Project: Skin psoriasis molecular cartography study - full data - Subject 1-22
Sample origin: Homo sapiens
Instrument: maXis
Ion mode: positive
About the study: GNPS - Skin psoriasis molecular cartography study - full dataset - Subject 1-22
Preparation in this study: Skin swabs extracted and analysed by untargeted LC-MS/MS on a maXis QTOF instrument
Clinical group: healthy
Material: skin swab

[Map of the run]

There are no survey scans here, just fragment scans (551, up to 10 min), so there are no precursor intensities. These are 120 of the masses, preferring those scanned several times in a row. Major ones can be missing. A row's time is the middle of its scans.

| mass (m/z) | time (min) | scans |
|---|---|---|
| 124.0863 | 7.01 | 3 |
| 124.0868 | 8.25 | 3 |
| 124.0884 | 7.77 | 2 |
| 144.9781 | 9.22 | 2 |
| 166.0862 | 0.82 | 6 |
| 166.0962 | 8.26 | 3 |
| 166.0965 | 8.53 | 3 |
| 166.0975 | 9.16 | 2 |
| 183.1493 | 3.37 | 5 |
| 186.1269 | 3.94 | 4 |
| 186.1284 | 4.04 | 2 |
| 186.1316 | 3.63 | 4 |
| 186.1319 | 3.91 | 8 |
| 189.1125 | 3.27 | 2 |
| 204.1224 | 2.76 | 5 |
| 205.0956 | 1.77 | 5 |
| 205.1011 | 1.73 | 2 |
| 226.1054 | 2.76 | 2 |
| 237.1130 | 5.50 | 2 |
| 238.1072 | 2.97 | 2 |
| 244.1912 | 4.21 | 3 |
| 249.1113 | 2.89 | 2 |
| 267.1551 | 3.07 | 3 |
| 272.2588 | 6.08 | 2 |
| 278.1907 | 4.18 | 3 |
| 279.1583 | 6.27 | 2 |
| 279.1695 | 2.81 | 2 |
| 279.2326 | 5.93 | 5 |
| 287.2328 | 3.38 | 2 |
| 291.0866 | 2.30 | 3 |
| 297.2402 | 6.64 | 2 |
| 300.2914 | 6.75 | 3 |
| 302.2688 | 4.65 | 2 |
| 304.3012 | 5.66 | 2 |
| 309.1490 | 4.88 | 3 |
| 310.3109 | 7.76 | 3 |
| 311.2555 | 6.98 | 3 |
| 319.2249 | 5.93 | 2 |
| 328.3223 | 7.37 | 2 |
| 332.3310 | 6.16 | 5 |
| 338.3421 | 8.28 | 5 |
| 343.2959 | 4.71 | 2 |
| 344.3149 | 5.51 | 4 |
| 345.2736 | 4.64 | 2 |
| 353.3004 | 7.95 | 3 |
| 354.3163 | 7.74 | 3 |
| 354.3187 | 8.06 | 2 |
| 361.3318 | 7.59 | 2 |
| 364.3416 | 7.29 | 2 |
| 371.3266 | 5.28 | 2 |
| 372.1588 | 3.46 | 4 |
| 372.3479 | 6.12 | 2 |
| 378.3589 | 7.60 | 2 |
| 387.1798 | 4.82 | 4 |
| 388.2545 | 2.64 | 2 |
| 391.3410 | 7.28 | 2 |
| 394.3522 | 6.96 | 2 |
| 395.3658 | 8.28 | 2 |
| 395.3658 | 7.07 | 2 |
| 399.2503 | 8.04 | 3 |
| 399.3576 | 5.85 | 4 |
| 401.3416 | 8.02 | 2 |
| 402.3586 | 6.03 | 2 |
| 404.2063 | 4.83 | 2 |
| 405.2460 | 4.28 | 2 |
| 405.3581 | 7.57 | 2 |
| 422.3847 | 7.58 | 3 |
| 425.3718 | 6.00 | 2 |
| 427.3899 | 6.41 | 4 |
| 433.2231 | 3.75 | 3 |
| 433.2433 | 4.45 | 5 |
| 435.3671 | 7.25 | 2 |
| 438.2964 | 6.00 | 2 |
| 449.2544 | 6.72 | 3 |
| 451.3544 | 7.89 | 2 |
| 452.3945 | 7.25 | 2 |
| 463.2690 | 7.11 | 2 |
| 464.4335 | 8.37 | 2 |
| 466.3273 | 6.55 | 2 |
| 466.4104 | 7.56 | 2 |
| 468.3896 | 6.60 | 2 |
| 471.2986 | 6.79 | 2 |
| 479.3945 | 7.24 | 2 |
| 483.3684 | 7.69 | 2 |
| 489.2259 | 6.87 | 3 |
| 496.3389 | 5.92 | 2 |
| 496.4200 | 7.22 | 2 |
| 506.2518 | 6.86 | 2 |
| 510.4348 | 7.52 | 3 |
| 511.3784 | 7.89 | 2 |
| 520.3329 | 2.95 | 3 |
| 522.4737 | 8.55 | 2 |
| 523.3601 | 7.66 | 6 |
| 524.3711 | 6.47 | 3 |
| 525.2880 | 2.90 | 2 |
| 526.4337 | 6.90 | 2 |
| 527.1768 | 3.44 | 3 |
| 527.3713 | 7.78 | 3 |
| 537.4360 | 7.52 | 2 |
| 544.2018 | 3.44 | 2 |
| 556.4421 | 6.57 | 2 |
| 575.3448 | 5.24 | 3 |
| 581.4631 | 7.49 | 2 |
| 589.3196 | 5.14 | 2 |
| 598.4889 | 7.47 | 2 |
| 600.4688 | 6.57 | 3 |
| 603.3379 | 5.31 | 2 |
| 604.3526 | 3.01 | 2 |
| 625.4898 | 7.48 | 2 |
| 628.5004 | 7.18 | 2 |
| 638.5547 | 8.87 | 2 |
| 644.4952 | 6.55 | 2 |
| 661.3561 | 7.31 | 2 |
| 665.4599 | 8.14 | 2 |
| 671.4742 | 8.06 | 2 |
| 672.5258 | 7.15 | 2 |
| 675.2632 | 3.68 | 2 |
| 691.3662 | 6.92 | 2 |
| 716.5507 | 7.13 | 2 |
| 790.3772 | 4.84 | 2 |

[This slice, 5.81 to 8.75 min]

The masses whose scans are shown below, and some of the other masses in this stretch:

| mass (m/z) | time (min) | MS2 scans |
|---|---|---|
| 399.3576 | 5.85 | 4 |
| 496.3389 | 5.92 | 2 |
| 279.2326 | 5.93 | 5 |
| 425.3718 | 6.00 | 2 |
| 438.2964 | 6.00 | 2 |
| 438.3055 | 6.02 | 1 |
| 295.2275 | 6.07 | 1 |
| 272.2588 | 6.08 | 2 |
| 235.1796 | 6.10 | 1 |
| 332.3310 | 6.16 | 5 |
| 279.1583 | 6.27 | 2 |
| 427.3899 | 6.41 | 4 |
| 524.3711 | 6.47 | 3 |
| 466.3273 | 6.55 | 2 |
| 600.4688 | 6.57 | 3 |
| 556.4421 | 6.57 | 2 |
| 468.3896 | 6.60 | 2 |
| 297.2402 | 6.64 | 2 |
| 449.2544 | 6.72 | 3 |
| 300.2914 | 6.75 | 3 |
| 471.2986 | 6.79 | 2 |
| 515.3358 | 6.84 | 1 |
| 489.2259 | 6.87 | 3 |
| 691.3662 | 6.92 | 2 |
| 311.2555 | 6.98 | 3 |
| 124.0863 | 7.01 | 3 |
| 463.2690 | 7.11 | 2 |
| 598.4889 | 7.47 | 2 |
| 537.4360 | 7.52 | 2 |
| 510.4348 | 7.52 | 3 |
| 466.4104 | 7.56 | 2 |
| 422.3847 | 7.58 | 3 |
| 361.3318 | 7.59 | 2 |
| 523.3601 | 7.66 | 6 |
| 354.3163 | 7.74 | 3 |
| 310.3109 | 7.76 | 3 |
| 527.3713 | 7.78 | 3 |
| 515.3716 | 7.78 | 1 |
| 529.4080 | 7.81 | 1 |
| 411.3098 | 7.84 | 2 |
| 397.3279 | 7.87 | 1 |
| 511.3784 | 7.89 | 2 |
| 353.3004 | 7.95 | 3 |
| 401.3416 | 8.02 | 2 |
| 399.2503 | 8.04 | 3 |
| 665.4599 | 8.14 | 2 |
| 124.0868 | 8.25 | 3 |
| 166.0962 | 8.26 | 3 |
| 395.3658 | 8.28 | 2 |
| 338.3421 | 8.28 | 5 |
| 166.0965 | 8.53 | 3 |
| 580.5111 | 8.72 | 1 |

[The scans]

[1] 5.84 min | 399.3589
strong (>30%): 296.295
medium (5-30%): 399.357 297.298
Likely pendecamaine, CCCCCCCCCCCCCCCC(=O)NCCC[N+](C)(C)CC(=O)[O-] or a close isomer (C23H46N2O3, [M+H]+). Class: Carboxylic acids and derivatives.
Assigned peaks: 399.357 C23H47N2O3+ (precursor); 296.295 C19H38NO+

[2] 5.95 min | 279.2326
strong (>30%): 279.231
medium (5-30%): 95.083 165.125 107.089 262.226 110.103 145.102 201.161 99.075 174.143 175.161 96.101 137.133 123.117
Ion formula C18H31O2+; adduct and structure open. A better scan would help confirm this.

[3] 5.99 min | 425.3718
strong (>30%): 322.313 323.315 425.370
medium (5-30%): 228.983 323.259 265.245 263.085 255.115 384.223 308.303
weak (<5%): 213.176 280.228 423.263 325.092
Ion formula probably C25H49N2O3+. A better scan would help confirm this.

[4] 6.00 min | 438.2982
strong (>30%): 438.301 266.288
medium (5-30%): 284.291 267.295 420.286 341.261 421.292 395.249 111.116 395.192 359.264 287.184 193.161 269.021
Precursor loses H2O to 420.286. By mass alone: 111.116 C8H15+. No formula scored well. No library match.

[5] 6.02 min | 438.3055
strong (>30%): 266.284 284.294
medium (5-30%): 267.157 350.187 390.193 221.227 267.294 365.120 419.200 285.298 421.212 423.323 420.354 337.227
No formula scored well. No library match.

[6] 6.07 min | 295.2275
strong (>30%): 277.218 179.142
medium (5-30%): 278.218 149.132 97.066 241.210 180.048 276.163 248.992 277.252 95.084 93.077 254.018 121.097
Ion formula C18H31O3+; adduct and structure open.

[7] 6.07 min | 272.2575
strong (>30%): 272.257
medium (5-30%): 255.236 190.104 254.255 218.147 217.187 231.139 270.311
Ion formula C16H34NO2+; adduct and structure open.

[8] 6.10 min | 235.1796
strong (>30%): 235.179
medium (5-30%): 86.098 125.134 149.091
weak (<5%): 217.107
Ion formula probably C14H23N2O+. A better scan would help confirm this.

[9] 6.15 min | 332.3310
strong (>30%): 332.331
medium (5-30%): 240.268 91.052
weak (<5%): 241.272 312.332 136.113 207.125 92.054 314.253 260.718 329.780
[M]+ of C23H42N: Benzyl-dimethyl-tetradecylammonium, CCCCCCCCCCCCCC[N+](C)(C)Cc1ccccc1, or an isomer much like it. Class: Benzene and substituted derivatives. A better scan would help confirm this.
Chance of each structure for C23H42N [M]+: Benzyl-dimethyl-tetradecylammonium, CCCCCCCCCCCCCC[N+](C)(C)Cc1ccccc1, p=39%; other, p=61%
Assigned peaks: 332.331 C23H42N+ (precursor); 240.268 C16H34N+

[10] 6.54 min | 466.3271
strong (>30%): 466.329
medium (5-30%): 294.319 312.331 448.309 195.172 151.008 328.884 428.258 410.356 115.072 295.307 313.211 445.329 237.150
Ion formula probably C23H49NO6P+. A better scan would help confirm this.

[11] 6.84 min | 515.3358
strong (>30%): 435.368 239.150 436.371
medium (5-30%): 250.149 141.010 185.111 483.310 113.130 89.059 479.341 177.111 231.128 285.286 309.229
Precursor loses CH4O to 483.310, HPO3 to 435.368. By mass alone: 89.059 C4H9O2+. No formula scored well. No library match.

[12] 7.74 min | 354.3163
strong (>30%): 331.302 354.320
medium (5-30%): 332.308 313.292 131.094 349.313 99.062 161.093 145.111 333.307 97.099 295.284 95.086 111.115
By mass alone: 95.086 C7H11+. No formula scored well. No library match.

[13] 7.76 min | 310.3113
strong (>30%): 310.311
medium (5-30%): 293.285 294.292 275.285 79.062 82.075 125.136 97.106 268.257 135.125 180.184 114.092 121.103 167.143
Ion formula probably C20H40NO+.

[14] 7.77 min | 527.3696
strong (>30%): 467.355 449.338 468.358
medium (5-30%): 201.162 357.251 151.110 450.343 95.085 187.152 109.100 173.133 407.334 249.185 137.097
Ion formula C33H51O5+; adduct and structure open. A better scan would help confirm this.

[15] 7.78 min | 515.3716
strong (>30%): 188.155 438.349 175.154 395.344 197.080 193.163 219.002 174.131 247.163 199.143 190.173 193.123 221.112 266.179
Ion formula probably C32H51O5+. A better scan would help confirm this. Some main peaks are unassigned, so the spectrum may be mixed.

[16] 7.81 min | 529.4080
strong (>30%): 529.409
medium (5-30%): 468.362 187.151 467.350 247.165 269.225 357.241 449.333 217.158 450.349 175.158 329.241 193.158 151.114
Ion formula C28H58NaO7+; adduct and structure open. This ion alone may not settle the call.

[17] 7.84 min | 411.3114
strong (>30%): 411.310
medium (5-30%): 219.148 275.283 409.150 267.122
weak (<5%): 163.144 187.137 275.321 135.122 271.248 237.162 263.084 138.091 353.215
Ion formula probably C24H43O5+. A better scan would help confirm this.

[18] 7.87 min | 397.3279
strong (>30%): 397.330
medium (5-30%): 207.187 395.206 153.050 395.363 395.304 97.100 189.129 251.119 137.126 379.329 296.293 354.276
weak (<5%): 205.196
Ion formula C22H46NaO4+; adduct and structure open. This ion alone may not settle the call.

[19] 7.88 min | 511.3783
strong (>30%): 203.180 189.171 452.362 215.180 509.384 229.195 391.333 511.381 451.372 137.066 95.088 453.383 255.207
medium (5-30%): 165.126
Ion formula probably C33H51O4+. Some main peaks are unassigned, so the spectrum may be mixed.

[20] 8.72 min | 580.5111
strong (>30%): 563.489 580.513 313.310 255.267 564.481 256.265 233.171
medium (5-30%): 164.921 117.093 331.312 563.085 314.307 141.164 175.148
Ion formula C32H70NO7+; adduct and structure open. Class: Organooxygen compounds. A better scan would help confirm this.
Assigned peaks: 580.513 C32H70NO7+ (precursor); 564.481 C31H66NO7+; 563.489 C32H67O7+; 314.307 C19H40NO2+; 313.310 C20H41O2+; 255.267 C17H35O+; 175.148 C13H19+; 141.164 C10H21+

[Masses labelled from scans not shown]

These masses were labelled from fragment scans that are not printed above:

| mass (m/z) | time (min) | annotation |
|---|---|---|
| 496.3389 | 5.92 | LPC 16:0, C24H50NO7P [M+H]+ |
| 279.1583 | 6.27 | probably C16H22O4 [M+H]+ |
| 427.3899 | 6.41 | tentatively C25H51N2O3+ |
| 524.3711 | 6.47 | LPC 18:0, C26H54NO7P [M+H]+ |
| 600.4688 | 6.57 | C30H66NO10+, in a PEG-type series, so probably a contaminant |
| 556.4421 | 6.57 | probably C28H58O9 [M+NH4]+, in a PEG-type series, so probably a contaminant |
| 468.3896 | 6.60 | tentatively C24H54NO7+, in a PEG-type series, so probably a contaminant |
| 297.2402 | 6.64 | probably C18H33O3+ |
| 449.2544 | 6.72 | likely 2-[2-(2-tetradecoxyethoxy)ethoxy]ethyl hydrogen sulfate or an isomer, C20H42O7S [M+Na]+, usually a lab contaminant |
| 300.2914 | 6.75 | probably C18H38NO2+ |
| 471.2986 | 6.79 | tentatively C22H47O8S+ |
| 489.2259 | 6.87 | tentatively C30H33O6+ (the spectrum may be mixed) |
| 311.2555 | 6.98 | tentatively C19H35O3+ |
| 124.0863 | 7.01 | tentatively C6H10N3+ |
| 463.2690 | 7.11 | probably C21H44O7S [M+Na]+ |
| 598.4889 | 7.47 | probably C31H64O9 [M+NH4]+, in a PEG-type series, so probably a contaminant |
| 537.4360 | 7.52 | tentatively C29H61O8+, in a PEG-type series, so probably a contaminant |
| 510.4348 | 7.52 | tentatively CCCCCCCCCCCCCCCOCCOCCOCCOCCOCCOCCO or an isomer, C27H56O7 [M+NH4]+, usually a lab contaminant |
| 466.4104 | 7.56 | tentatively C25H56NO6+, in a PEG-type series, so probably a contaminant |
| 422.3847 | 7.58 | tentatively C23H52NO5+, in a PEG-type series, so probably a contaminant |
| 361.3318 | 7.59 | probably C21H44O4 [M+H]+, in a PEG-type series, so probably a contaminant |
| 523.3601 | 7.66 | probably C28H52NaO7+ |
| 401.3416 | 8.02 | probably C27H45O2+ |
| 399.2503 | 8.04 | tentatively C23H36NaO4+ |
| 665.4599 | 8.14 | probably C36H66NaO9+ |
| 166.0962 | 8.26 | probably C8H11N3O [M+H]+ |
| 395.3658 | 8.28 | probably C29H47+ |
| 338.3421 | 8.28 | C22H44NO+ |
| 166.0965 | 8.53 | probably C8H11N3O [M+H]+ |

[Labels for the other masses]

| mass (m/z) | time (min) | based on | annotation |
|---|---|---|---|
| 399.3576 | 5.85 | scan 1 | likely pendecamaine or an isomer, C23H46N2O3 [M+H]+, usually a lab contaminant |
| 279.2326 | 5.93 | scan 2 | probably C18H31O2+ |
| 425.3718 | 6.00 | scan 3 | tentatively C25H49N2O3+ |
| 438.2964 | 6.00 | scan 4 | unassigned |
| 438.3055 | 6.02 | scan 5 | unassigned |
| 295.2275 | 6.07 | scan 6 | probably C18H31O3+ |
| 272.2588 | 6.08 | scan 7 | probably C16H34NO2+ |
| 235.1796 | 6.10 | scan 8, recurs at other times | tentatively C14H23N2O+ (perhaps background, or a peak's tail) |
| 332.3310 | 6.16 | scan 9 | likely Benzyl-dimethyl-tetradecylammonium or an isomer, C23H42N [M]+, usually a lab contaminant |
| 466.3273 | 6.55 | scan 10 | tentatively C23H49NO6P+ |
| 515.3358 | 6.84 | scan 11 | unassigned |
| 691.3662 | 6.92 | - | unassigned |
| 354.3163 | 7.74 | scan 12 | unassigned |
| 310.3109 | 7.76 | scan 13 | tentatively C20H40NO+ |
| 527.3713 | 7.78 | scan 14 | probably C33H51O5+ |
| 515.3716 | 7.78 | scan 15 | tentatively C32H51O5+ (the spectrum may be mixed) |
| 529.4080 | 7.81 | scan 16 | probably C28H58NaO7+ |
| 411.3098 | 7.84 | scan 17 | tentatively C24H43O5+ |
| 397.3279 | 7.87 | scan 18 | probably C22H46NaO4+ |
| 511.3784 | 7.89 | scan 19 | tentatively C33H51O4+ (the spectrum may be mixed) |
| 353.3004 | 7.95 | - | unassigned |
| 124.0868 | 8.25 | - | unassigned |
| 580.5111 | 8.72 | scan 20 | probably C32H70NO7+ |